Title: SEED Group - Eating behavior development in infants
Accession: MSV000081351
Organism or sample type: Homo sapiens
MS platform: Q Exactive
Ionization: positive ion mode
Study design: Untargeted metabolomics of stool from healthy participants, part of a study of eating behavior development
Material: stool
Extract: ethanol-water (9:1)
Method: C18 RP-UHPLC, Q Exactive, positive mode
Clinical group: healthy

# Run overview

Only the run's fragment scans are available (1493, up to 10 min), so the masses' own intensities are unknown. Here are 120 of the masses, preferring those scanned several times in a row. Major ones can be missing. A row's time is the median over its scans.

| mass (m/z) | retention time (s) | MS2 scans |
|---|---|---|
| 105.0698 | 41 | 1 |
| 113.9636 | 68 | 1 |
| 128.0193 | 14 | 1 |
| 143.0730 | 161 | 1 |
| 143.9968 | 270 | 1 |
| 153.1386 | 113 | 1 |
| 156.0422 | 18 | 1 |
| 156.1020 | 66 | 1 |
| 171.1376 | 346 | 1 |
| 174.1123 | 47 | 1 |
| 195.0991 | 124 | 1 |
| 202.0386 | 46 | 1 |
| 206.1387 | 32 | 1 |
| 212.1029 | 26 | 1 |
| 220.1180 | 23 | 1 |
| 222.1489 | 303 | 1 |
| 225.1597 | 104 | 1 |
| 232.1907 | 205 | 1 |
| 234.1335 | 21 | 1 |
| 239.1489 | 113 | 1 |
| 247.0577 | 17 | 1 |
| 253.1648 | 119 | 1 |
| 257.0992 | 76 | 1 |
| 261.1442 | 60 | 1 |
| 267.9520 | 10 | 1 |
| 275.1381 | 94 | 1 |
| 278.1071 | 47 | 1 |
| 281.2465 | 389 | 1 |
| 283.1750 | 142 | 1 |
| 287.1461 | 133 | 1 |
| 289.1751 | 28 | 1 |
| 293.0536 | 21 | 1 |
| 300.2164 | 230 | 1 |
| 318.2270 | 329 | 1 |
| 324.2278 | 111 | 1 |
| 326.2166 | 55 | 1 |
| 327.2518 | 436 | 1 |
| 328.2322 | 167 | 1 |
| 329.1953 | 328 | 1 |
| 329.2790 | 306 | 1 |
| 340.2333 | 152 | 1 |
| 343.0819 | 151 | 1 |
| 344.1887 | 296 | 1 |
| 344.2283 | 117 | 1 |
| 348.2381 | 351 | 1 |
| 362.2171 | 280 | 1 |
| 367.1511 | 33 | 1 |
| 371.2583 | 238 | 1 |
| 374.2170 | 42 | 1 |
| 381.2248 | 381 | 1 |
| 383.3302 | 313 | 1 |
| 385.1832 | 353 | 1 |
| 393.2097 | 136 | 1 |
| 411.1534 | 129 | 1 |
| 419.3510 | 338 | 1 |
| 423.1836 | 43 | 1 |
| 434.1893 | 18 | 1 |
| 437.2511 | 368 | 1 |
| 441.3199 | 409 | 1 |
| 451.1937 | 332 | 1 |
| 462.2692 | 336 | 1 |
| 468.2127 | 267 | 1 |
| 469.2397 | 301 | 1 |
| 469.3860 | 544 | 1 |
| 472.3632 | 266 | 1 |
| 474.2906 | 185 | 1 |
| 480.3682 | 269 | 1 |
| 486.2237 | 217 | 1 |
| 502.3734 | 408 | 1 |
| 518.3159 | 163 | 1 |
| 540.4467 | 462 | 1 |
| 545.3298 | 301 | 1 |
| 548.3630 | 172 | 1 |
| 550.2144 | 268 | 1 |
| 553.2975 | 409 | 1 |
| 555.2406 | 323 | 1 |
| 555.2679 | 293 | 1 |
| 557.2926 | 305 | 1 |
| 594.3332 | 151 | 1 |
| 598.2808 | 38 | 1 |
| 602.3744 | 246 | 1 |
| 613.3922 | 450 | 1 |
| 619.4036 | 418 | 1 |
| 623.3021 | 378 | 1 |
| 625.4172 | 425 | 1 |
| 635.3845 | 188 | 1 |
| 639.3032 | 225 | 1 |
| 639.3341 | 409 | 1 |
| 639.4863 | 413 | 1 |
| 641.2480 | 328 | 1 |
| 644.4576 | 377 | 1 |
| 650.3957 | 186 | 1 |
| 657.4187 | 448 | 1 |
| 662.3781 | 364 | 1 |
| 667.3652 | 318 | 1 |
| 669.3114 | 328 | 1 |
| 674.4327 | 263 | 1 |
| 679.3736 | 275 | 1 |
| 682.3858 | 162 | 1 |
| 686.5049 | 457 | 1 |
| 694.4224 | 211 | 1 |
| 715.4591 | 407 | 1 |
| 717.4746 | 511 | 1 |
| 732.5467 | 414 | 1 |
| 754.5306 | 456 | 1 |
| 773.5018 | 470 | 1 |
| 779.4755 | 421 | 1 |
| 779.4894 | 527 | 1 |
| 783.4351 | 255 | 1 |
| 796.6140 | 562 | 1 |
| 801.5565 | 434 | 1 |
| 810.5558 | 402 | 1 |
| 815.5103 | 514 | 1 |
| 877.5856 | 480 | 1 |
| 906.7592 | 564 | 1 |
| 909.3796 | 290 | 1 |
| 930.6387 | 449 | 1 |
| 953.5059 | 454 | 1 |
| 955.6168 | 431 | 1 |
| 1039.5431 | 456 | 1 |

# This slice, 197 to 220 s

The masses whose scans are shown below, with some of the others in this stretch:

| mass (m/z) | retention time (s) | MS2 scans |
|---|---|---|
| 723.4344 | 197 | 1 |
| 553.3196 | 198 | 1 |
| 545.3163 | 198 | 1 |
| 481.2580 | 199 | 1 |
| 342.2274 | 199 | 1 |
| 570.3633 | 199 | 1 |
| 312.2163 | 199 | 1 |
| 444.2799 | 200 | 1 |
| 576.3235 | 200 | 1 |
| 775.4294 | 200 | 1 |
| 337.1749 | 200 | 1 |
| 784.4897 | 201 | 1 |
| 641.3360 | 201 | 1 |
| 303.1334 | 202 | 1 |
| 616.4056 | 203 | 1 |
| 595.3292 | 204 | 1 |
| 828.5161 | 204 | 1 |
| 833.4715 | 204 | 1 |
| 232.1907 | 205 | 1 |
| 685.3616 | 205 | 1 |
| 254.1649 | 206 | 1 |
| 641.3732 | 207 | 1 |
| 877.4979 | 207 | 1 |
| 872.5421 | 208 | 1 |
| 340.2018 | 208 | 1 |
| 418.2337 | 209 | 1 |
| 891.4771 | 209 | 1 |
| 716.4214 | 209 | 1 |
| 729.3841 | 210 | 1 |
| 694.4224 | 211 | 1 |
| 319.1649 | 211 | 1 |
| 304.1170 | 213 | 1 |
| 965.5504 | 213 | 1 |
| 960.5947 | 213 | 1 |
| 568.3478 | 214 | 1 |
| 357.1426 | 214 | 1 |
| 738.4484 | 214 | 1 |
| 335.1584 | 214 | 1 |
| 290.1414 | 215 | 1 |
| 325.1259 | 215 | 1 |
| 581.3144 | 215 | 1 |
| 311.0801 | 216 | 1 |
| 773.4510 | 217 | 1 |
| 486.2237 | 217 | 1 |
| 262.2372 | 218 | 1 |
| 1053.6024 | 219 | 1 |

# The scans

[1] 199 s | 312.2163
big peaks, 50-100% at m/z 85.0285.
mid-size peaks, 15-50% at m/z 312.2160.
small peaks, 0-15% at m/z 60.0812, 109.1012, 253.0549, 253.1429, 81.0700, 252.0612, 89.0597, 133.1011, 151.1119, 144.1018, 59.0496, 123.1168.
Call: acylcarnitine; CAR 10:2; C17H29NO4; [M+H]+.
Peak formulas, by exact mass: 60.0812 = C3H10N+ | 81.0700 = C6H9+ | 85.0285 = C4H5O2+ | 109.1012 = C8H13+ | 253.1429 = C14H21O4+ | 312.2160 = C17H30NO4+ precursor

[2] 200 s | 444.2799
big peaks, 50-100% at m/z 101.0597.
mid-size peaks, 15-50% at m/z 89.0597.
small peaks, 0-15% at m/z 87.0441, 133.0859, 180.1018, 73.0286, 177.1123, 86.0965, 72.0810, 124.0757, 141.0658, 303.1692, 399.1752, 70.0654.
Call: C19H42NO10+; most likely C19H38O10 as [M+NH4]+. No structure assigned. (p = 0.97).
Candidates for C19H38O10 [M+NH4]+, with the chance of each: CCOC(=O)CCOCCOCCOCCOCCOCCOCCOCCO, p=0.18 | OCCOCCOCCOCCOCCOCCOCCOCCOCC1CO1, p=0.07 | CC(=O)COCCOCCOCCOCCOCCOCCOCCOCCO (in silico), p=0.04 | CCC(=O)OCCOCCOCCOCCOCCOCCOCCOCCO (in silico), p=0.03 | none of these, p=0.68
Peak formulas, by exact mass: 73.0286 = C3H5O2+ | 87.0441 = C4H7O2+ | 89.0597 = C4H9O2+ | 101.0597 = C5H9O2+ | 180.1018 = C10H14NO2+

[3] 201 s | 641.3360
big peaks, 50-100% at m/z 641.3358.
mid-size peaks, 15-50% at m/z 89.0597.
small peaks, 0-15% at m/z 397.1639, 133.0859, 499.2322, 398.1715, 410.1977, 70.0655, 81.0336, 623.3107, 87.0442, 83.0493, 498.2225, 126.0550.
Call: Low-mass fragments fit 126.0550 C6H8NO2+, 89.0597 C4H9O2+, 87.0442 C4H7O2+, 83.0493 C5H7O+, 81.0336 C5H5O+, 70.0655 C4H8N+. Commonly read as 89.0597 (polyethylene glycol unit), 70.0655 (proline immonium), though other structures fit.

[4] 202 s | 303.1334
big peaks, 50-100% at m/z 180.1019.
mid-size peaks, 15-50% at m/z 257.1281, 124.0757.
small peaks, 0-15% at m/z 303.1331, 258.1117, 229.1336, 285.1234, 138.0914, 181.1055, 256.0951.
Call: C16H19N2O4+; most likely C16H18N2O4 as [M+H]+. No structure assigned. (p = 0.91).
Candidates for C16H18N2O4 [M+H]+, with the chance of each: C=CC1=C(C)C(=CC2=C(C)C(CCC(=O)O)C(=O)N2)NC1=O, p=0.17 | none of these, p=0.83
Peak formulas, by exact mass: 124.0757 = C7H10NO+ | 138.0914 = C8H12NO+ | 180.1019 = C10H14NO2+ | 229.1336 = C14H17N2O+ | 257.1281 = C15H17N2O2+ | 258.1117 = C15H16NO3+ | 285.1234 = C16H17N2O3+ | 303.1331 = C16H19N2O4+ precursor

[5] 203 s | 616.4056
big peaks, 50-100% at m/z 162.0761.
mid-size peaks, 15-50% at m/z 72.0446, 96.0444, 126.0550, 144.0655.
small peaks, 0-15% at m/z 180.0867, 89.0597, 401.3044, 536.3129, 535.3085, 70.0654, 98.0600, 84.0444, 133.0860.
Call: Tentative formulas, best first: C32H58NO10+, score 0.61. If C32H58NO10+: peaks explained: 180.0867 C6H14NO5+, 162.0761 C6H12NO4+, 89.0597 C4H9O2+.

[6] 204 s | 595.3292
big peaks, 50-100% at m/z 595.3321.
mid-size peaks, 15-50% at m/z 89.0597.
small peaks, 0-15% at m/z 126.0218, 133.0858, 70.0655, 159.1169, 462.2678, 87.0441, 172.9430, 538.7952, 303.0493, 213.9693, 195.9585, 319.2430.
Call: Low-mass fragments fit 159.1169 C12H15+, 89.0597 C4H9O2+, 87.0441 C4H7O2+, 70.0655 C4H8N+. Commonly read as 89.0597 (polyethylene glycol unit), 70.0655 (proline immonium), though other structures fit.

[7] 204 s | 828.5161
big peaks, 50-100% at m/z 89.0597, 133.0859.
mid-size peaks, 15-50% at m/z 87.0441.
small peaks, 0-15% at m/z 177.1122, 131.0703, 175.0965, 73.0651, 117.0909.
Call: [M+NH4]+ of C36H74O19, probably OCCOCCOCCOCCOCCOCCOCCOCCOCCOCCOCCOCCOCCOCCOCCOCCOCCOCCO. (p = 0.70). Likely class: Organooxygen compounds.
Candidates for C36H74O19 [M+NH4]+, with the chance of each: OCCOCCOCCOCCOCCOCCOCCOCCOCCOCCOCCOCCOCCOCCOCCOCCOCCOCCO, p=0.70 | none of these, p=0.30
Peak formulas, by exact mass: 87.0441 = C4H7O2+ | 89.0597 = C4H9O2+ (*CCOCCO) | 131.0703 = C6H11O3+ | 177.1122 = C8H17O4+ (*CCOCCOCCOCCO)

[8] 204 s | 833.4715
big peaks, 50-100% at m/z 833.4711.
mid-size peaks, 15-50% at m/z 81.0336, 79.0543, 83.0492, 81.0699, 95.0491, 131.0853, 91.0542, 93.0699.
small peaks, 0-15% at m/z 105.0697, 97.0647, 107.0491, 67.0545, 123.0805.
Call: Comes out with scan 7, and together they fit one molecule, C36H74O19, as [M+NH4]+ there and [M+Na]+ here. [M+Na]+ of C36H74O19; best candidate, uncertain: OCCOCCOCCOCCOCCOCCOCCOCCOCCOCCOCCOCCOCCOCCOCCOCCOCCOCCO. This ion alone may not settle the call. (p = 0.64).
Peak formulas, by exact mass: 67.0545 = C5H7+ | 79.0543 = C6H7+ | 81.0336 = C5H5O+ | 81.0699 = C6H9+ | 83.0492 = C5H7O+ | 91.0542 = C7H7+ | 93.0699 = C7H9+ | 95.0491 = C6H7O+ | 97.0647 = C6H9O+ | 105.0697 = C8H9+ | 107.0491 = C7H7O+ | 123.0805 = C8H11O+ | 131.0853 = C10H11+ | 833.4711 = C36H74NaO19+ precursor

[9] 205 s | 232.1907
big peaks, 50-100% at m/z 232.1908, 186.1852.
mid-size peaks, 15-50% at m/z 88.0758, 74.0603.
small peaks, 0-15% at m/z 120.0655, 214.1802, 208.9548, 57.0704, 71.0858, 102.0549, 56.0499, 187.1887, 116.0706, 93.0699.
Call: Level 3: related to the [M+H]+ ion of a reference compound, CCCCCCCCNC(CO)C(=O)O, with +CH2 (+14.0157 Da). Formula C12H25NO3, [M+H]+. Suggests one more CH2 (methylated form or homolog). Treat the relationship as a lead only.
Peak formulas, by exact mass: 56.0499 = C3H6N+ | 57.0704 = C4H9+ | 71.0858 = C5H11+ | 74.0603 = C3H8NO+ | 88.0758 = C4H10NO+ | 102.0549 = C4H8NO2+ | 116.0706 = C5H10NO2+ | 120.0655 = C4H10NO3+ | 186.1852 = C11H24NO+ | 214.1802 = C12H24NO2+ | 232.1908 = C12H26NO3+ precursor

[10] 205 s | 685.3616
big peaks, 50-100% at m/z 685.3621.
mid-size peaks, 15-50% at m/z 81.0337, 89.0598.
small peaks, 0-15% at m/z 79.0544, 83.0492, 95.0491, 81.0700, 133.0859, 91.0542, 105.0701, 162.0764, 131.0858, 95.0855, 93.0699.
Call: Low-mass fragments fit 131.0858 C10H11+, 105.0701 C8H9+, 95.0855 C7H11+, 95.0491 C6H7O+, 93.0699 C7H9+, 91.0542 C7H7+, 89.0598 C4H9O2+, 83.0492 C5H7O+, 81.0700 C6H9+, 81.0337 C5H5O+, 79.0544 C6H7+. Commonly read as 91.0542 (benzyl or tropylium), 89.0598 (polyethylene glycol unit), though other structures fit.

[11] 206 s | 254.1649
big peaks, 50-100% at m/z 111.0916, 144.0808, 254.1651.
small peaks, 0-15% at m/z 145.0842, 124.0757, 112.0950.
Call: C16H20N3+; most likely C16H19N3 as [M+H]+. No structure assigned. (p = 0.74).
Peak formulas, by exact mass: 111.0916 = C6H11N2+ | 144.0808 = C10H10N+ | 254.1651 = C16H20N3+ precursor

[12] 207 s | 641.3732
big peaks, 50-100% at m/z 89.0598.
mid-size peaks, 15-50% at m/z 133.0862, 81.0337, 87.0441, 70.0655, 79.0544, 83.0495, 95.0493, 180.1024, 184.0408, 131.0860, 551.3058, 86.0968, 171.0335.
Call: Low-mass fragments fit 131.0860 C10H11+, 95.0493 C6H7O+, 89.0598 C4H9O2+, 87.0441 C4H7O2+, 86.0968 C5H12N+, 83.0495 C5H7O+, 81.0337 C5H5O+, 79.0544 C6H7+, 70.0655 C4H8N+. Commonly read as 89.0598 (polyethylene glycol unit), 86.0968 (leucine or isoleucine immonium), 70.0655 (proline immonium), though other structures fit.

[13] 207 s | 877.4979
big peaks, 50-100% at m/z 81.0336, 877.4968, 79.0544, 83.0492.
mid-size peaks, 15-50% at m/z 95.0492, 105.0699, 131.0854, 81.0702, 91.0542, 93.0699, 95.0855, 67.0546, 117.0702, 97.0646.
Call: C40H77O20+; most likely C20H38O10 as [2M+H]+. No structure assigned. This ion alone may not settle the call. (p = 0.70).
Peak formulas, by exact mass: 67.0546 = C5H7+ | 79.0544 = C6H7+ | 81.0336 = C5H5O+ | 81.0702 = C6H9+ | 83.0492 = C5H7O+ | 91.0542 = C7H7+ | 93.0699 = C7H9+ | 95.0492 = C6H7O+ | 95.0855 = C7H11+ | 97.0646 = C6H9O+ | 105.0699 = C8H9+ | 117.0702 = C9H9+ | 131.0854 = C10H11+ | 877.4968 = C40H77O20+ precursor

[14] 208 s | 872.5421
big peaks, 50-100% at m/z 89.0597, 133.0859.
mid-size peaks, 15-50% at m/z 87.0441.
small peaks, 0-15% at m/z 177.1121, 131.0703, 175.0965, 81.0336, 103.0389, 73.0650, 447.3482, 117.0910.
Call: [M+NH4]+ of C38H78O20, probably OCCOCCOCCOCCOCCOCCOCCOCCOCCOCCOCCOCCOCCOCCOCCOCCOCCOCCOCCO. (p = 0.73). Likely class: Organooxygen compounds.
Candidates for C38H78O20 [M+NH4]+, with the chance of each: OCCOCCOCCOCCOCCOCCOCCOCCOCCOCCOCCOCCOCCOCCOCCOCCOCCOCCOCCO, p=0.73 | none of these, p=0.27
Peak formulas, by exact mass: 87.0441 = C4H7O2+ | 89.0597 = C4H9O2+ (*CCOCCO) | 131.0703 = C6H11O3+ | 177.1121 = C8H17O4+ (*CCOCCOCCOCCO)

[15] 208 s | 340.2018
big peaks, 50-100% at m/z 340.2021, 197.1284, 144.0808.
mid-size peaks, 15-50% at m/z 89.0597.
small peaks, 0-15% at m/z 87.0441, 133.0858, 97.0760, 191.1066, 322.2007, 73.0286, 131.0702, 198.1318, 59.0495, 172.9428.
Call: Ion formula C20H26N3O2+; adduct and structure open. (p = 0.97).
Peak formulas, by exact mass: 73.0286 = C3H5O2+ | 87.0441 = C4H7O2+ | 97.0760 = C5H9N2+ | 144.0808 = C10H10N+ | 191.1066 = C12H15O2+ | 197.1284 = C10H17N2O2+ | 340.2021 = C20H26N3O2+ precursor

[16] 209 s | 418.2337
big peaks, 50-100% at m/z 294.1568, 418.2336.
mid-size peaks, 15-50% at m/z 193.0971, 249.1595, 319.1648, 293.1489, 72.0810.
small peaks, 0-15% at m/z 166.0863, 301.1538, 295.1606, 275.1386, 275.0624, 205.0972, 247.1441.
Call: Tentative formulas, best first: C22H32N3O5+, score 0.86. Top candidate: [M+H]+ of C22H31N3O5. If C22H32N3O5+: fragment formulas: 319.1648 C17H23N2O4+, 301.1538 C17H21N2O3+, 293.1489 C15H21N2O4+, 275.1386 C15H19N2O3+, 249.1595 C14H21N2O2+, 247.1441 C14H19N2O2+, 205.0972 C11H13N2O2+, 193.0971 C10H13N2O2+, 166.0863 C9H12NO2+, 72.0810 C4H10N+.

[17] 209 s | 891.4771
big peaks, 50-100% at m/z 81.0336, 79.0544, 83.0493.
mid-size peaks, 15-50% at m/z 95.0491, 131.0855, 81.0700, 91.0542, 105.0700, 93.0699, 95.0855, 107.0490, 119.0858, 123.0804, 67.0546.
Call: Low-mass fragments fit 131.0855 C10H11+, 123.0804 C8H11O+, 119.0858 C9H11+, 107.0490 C7H7O+, 105.0700 C8H9+, 95.0855 C7H11+, 95.0491 C6H7O+, 93.0699 C7H9+, 91.0542 C7H7+, 83.0493 C5H7O+, 81.0700 C6H9+, 81.0336 C5H5O+, 79.0544 C6H7+, 67.0546 C5H7+. Commonly read as 91.0542 (benzyl or tropylium), though other structures fit.

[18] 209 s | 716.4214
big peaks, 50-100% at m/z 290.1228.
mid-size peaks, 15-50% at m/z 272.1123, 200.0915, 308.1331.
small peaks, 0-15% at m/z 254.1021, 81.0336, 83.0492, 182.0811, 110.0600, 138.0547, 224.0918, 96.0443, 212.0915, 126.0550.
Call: Ion formula probably C36H62NO13+. (p = 0.72).
Peak formulas, by exact mass: 81.0336 = C5H5O+ | 83.0492 = C5H7O+ | 182.0811 = C9H12NO3+ | 200.0915 = C9H14NO4+ | 212.0915 = C10H14NO4+ | 224.0918 = C11H14NO4+ | 254.1021 = C12H16NO5+ | 272.1123 = C12H18NO6+ | 290.1228 = C12H20NO7+ | 308.1331 = C12H22NO8+

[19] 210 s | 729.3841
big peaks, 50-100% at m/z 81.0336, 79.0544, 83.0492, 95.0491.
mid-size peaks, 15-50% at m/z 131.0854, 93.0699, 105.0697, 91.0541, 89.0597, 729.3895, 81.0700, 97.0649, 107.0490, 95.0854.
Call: Ion formula probably C31H62NaO17+. This ion alone may not settle the call. (p = 0.51).
Peak formulas, by exact mass: 79.0544 = C6H7+ | 81.0336 = C5H5O+ | 81.0700 = C6H9+ | 83.0492 = C5H7O+ | 89.0597 = C4H9O2+ | 91.0541 = C7H7+ | 93.0699 = C7H9+ | 95.0491 = C6H7O+ | 95.0854 = C7H11+ | 97.0649 = C6H9O+ | 105.0697 = C8H9+ | 107.0490 = C7H7O+ | 131.0854 = C10H11+ | 729.3895 = C31H62NaO17+ precursor

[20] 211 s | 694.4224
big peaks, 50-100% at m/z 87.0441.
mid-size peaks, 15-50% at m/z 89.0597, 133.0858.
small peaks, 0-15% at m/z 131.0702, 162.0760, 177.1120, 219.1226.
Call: C30H64NO16+; most likely C30H60O16 as [M+NH4]+. No structure assigned. (p = 0.98).
Candidates for C30H60O16 [M+NH4]+, with the chance of each: CC(=O)OCCOCCOCCOCCOCCOCCOCCOCCOCCOCCOCCOCCOCCOCCO (in silico), p=0.18 | none of these, p=0.82
Peak formulas, by exact mass: 87.0441 = C4H7O2+ | 89.0597 = C4H9O2+ | 131.0702 = C6H11O3+ | 162.0760 = C6H12NO4+

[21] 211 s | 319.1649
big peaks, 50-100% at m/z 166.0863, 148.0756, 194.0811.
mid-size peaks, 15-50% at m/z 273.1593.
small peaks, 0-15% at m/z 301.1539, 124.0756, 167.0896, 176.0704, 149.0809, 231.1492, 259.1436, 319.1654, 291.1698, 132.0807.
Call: Ion formula C17H23N2O4+; adduct and structure open. (p = 1.00).
Peak formulas, by exact mass: 124.0756 = C7H10NO+ | 148.0756 = C9H10NO+ | 166.0863 = C9H12NO2+ | 176.0704 = C10H10NO2+ | 194.0811 = C10H12NO3+ | 273.1593 = C16H21N2O2+ | 301.1539 = C17H21N2O3+ | 319.1654 = C17H23N2O4+ precursor

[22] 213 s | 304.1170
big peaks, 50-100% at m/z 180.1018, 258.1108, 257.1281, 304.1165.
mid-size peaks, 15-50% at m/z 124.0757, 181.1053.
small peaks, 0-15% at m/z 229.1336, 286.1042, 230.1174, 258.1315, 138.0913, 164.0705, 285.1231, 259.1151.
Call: Ion formula probably C16H18NO5+. This scan alone may not settle the call.

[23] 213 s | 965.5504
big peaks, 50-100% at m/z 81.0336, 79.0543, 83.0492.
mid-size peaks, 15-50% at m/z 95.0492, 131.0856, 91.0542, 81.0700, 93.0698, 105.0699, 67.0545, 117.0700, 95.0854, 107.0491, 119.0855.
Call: C44H85O22+; most likely C22H42O11 as [2M+H]+. No structure assigned. This ion alone may not settle the call. (p = 0.77).
Peak formulas, by exact mass: 67.0545 = C5H7+ | 79.0543 = C6H7+ | 81.0336 = C5H5O+ | 81.0700 = C6H9+ | 83.0492 = C5H7O+ | 91.0542 = C7H7+ | 93.0698 = C7H9+ | 95.0492 = C6H7O+ | 95.0854 = C7H11+ | 105.0699 = C8H9+ | 107.0491 = C7H7O+ | 117.0700 = C9H9+ | 119.0855 = C9H11+ | 131.0856 = C10H11+

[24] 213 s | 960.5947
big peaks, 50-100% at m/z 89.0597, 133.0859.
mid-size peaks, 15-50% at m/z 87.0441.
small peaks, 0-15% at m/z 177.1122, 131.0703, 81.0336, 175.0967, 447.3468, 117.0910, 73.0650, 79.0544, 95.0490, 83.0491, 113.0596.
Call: [M+NH4]+ of C42H86O22, probably OCCOCCOCCOCCOCCOCCOCCOCCOCCOCCOCCOCCOCCOCCOCCOCCOCCOCCOCCOCCOCCO. This scan alone may not settle the call. (p = 0.72).
Candidates for C42H86O22 [M+NH4]+, with the chance of each: OCCOCCOCCOCCOCCOCCOCCOCCOCCOCCOCCOCCOCCOCCOCCOCCOCCOCCOCCOCCOCCO, p=0.72 | none of these, p=0.28
Peak formulas, by exact mass: 81.0336 = C5H5O+ | 87.0441 = C4H7O2+ | 89.0597 = C4H9O2+ (*CCOCCO) | 131.0703 = C6H11O3+ | 175.0967 = C8H15O4+ | 177.1122 = C8H17O4+ (*CCOCCOCCOCCO)

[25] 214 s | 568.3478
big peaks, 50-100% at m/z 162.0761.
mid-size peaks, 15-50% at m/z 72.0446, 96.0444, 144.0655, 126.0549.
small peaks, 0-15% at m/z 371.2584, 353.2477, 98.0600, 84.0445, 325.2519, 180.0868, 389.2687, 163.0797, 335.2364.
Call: Tentative formulas, best first: C30H50NO9+, score 0.78. If C30H50NO9+: assigned ions: 371.2584 C24H35O3+, 325.2519 C23H33O+, 162.0761 C6H12NO4+.

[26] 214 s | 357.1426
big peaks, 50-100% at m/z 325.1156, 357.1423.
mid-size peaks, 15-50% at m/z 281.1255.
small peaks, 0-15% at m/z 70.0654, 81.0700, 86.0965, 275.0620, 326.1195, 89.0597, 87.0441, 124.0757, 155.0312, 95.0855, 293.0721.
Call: C17H22N2NaO5+; most likely C17H22N2O5 as [M+Na]+. No structure assigned. This scan alone may not settle the call. (p = 0.70).
Peak formulas, by exact mass: 70.0654 = C4H8N+ | 81.0700 = C6H9+ | 86.0965 = C5H12N+ | 87.0441 = C4H7O2+ | 95.0855 = C7H11+ | 124.0757 = C7H10NO+ | 155.0312 = C5H8NaO4+ | 281.1255 = C15H18N2NaO2+ | 325.1156 = C16H18N2NaO4+ | 357.1423 = C17H22N2NaO5+ precursor

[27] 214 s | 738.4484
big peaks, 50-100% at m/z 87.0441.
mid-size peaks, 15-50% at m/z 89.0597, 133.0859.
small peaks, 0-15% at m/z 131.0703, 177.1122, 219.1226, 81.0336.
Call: C32H68NO17+; most likely C32H64O17 as [M+NH4]+. No structure assigned. (p = 0.96). Likely class: Organooxygen compounds.
Candidates for C32H64O17 [M+NH4]+, with the chance of each: CC(=O)OCCOCCOCCOCCOCCOCCOCCOCCOCCOCCOCCOCCOCCOCCOCCO, p=0.44 | none of these, p=0.56
Peak formulas, by exact mass: 87.0441 = C4H7O2+ | 89.0597 = C4H9O2+ | 131.0703 = C6H11O3+

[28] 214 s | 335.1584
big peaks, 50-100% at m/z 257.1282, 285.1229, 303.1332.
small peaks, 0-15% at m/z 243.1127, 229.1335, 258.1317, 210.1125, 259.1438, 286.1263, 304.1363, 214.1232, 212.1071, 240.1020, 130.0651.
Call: C17H23N2O5+; most likely C17H22N2O5 as [M+H]+. No structure assigned. (p = 0.99).
Peak formulas, by exact mass: 210.1125 = C11H16NO3+ | 229.1335 = C14H17N2O+ | 243.1127 = C14H15N2O2+ | 257.1282 = C15H17N2O2+ | 259.1438 = C15H19N2O2+ | 285.1229 = C16H17N2O3+ | 303.1332 = C16H19N2O4+

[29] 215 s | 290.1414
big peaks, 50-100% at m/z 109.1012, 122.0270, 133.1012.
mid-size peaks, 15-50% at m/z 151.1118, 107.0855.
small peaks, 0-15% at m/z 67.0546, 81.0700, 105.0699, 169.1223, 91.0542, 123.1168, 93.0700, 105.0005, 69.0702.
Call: C13H24NO4S+; most likely C13H23NO4S as [M+H]+. No structure assigned. (p = 0.94).
Peak formulas, by exact mass: 67.0546 = C5H7+ | 69.0702 = C5H9+ | 81.0700 = C6H9+ | 91.0542 = C7H7+ | 93.0700 = C7H9+ | 105.0005 = C3H5O2S+ | 105.0699 = C8H9+ | 107.0855 = C8H11+ | 109.1012 = C8H13+ | 122.0270 = C3H8NO2S+ | 123.1168 = C9H15+ | 151.1118 = C10H15O+ | 169.1223 = C10H17O2+

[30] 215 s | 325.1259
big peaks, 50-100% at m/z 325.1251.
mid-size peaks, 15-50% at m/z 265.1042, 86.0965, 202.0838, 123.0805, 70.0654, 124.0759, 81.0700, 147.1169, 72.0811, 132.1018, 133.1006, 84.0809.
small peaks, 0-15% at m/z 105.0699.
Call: Mass differences fit C2H4O2 to 265.1042. Low-mass fragments fit 147.1169 C11H15+, 132.1018 C6H14NO2+, 124.0759 C7H10NO+, 123.0805 C8H11O+, 105.0699 C8H9+, 86.0965 C5H12N+, 84.0809 C5H10N+, 81.0700 C6H9+, 72.0811 C4H10N+, 70.0654 C4H8N+. Commonly read as 86.0965 (leucine or isoleucine immonium), 84.0809 (lysine or pipecolate immonium), 70.0654 (proline immonium), though other structures fit.

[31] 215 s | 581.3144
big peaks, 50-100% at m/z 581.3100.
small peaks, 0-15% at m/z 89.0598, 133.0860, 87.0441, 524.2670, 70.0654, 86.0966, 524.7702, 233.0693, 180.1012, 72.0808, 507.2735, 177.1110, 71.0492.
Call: Low-mass fragments fit 89.0598 C4H9O2+, 87.0441 C4H7O2+, 86.0966 C5H12N+, 72.0808 C4H10N+, 71.0492 C4H7O+, 70.0654 C4H8N+. Commonly read as 89.0598 (polyethylene glycol unit), 86.0966 (leucine or isoleucine immonium), 70.0654 (proline immonium), though other structures fit.

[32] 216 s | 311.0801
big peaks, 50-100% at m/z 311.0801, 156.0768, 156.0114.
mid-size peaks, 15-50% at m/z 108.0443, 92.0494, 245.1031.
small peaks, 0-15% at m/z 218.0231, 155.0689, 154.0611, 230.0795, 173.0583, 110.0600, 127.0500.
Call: Neutral formula C12H14N4O4S ([M+H]+); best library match Sulfadimethoxine, SMILES COc1cc(NS(=O)(=O)c2ccc(N)cc2)nc(OC)n1. Could also be Sulfadoxine (COc1ncnc(NS(=O)(=O)c2ccc(N)cc2)c1OC).
Peak formulas, by exact mass: 92.0494 = C6H6N+ | 108.0443 = C6H6NO+ | 110.0600 = C6H8NO+ | 127.0500 = C5H7N2O2+ | 154.0611 = C6H8N3O2+ | 156.0114 = C6H6NO2S+ | 156.0768 = C6H10N3O2+ | 218.0231 = C6H8N3O4S+ | 245.1031 = C12H13N4O2+ | 311.0801 = C12H15N4O4S+ precursor

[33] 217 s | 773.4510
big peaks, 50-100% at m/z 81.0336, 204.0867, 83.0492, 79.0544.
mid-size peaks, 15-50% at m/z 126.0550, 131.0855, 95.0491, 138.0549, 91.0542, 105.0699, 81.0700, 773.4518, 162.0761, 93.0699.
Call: Ion formula probably C34H70NaO17+. This ion alone may not settle the call. (p = 0.69).
Peak formulas, by exact mass: 79.0544 = C6H7+ | 81.0336 = C5H5O+ | 81.0700 = C6H9+ | 83.0492 = C5H7O+ | 91.0542 = C7H7+ | 93.0699 = C7H9+ | 95.0491 = C6H7O+ | 105.0699 = C8H9+ | 131.0855 = C10H11+ | 773.4518 = C34H70NaO17+ precursor

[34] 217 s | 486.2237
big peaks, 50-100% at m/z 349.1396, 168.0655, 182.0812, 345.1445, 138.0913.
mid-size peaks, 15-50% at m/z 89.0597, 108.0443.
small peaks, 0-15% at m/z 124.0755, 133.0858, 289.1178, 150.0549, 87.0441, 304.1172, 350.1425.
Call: Low-mass fragments fit 168.0655 C8H10NO3+, 138.0913 C8H12NO+, 124.0755 C7H10NO+, 108.0443 C6H6NO+, 89.0597 C4H9O2+, 87.0441 C4H7O2+. Commonly read as 89.0597 (polyethylene glycol unit), though other structures fit. Tentative formulas, best first: C25H32N3O7+, score 0.22.

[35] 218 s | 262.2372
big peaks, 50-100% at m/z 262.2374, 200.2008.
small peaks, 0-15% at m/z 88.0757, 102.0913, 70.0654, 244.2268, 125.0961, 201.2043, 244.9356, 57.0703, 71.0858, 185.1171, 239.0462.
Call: [M+H]+ of C14H31NO3, probably 2-[2-(2-hydroxyethoxy)ethyl-octylamino]ethanol, CCCCCCCCN(CCO)CCOCCO. (p = 0.70).
Candidates for C14H31NO3 [M+H]+, with the chance of each: 2-[2-(2-hydroxyethoxy)ethyl-octylamino]ethanol, CCCCCCCCN(CCO)CCOCCO, p=0.70 | none of these, p=0.30
Peak formulas, by exact mass: 70.0654 = C4H8N+ | 88.0757 = C4H10NO+ | 102.0913 = C5H12NO+ | 125.0961 = C8H13O+ | 200.2008 = C12H26NO+ (*CCN(CCO)CCCCCCCC) | 244.2268 = C14H30NO2+ | 262.2374 = C14H32NO3+ precursor

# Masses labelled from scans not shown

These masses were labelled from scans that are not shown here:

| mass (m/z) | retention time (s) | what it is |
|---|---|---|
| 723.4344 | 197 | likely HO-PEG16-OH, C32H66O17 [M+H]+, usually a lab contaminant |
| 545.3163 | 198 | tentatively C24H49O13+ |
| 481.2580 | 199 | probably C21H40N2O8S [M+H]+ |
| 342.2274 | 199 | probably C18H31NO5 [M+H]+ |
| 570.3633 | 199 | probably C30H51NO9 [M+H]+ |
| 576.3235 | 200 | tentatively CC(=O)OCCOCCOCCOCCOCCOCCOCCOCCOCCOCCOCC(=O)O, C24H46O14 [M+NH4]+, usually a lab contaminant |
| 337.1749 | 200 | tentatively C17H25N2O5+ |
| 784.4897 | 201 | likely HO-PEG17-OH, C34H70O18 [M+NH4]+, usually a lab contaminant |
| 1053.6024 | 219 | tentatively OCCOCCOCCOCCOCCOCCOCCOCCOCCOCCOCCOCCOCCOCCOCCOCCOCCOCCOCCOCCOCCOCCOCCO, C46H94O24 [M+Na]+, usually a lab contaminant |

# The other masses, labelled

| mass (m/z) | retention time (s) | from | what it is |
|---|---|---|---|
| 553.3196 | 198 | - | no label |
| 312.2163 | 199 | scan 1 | CAR 10:2, C17H29NO4 [M+H]+ |
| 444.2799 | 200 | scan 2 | probably C19H38O10 [M+NH4]+ |
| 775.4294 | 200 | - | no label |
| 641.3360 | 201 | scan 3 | no label |
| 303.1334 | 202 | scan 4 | probably C16H18N2O4 [M+H]+ |
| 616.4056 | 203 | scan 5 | no label |
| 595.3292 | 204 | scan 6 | no label |
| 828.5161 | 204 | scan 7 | likely OCCOCCOCCOCCOCCOCCOCCOCCOCCOCCOCCOCCOCCOCCOCCOCCOCCOCCO, C36H74O19 [M+NH4]+, usually a lab contaminant |
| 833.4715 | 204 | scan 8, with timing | probably [M+Na]+ of the molecule that gives 828.5161 (C36H74O19), usually a lab contaminant |
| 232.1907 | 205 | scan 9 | probably C12H25NO3 [M+H]+ |
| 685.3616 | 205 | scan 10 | no label |
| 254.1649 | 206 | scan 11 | probably C16H19N3 [M+H]+ |
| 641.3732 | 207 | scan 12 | no label |
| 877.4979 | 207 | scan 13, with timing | probably C20H38O10 [2M+H]+, though it may just be [M+Na]+ of the molecule that gives 872.5421 (C38H78O20), usually a lab contaminant |
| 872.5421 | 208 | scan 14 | likely OCCOCCOCCOCCOCCOCCOCCOCCOCCOCCOCCOCCOCCOCCOCCOCCOCCOCCOCCO, C38H78O20 [M+NH4]+, usually a lab contaminant |
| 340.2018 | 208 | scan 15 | C20H26N3O2+ |
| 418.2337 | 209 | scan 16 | no label |
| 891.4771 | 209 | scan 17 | no label |
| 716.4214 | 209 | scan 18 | tentatively C36H62NO13+ |
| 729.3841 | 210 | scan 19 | tentatively C31H62NaO17+ |
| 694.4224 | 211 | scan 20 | probably C30H60O16 [M+NH4]+ |
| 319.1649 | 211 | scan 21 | C17H23N2O4+ |
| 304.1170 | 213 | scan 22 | tentatively C16H18NO5+ |
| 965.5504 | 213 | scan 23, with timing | probably C22H42O11 [2M+H]+, though it may just be [M+Na]+ of the molecule that gives 960.5947 (C42H86O22), usually a lab contaminant |
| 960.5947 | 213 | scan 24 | likely OCCOCCOCCOCCOCCOCCOCCOCCOCCOCCOCCOCCOCCOCCOCCOCCOCCOCCOCCOCCOCCO, C42H86O22 [M+NH4]+, usually a lab contaminant |
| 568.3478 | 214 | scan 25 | no label |
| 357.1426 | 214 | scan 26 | probably C17H22N2O5 [M+Na]+ |
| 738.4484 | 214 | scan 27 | probably C32H64O17 [M+NH4]+ |
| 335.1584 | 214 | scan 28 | probably C17H22N2O5 [M+H]+ |
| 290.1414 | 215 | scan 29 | probably C13H23NO4S [M+H]+ |
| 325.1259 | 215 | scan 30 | no label |
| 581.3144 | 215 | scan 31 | no label |
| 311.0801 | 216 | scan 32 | putatively Sulfadimethoxine or an isomer, C12H14N4O4S [M+H]+, often an added standard |
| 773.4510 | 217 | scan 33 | tentatively C34H70NaO17+ |
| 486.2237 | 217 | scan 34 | no label |
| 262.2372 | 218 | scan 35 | likely 2-[2-(2-hydroxyethoxy)ethyl-octylamino]ethanol, C14H31NO3 [M+H]+, usually a lab contaminant |

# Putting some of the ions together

- At 204 s, 2 masses probably come from one molecule, likely OCCOCCOCCOCCOCCOCCOCCOCCOCCOCCOCCOCCOCCOCCOCCOCCOCCOCCO (C36H74O19), usually a lab contaminant: 828.5161 [M+NH4]+ and 833.4715 [M+Na]+.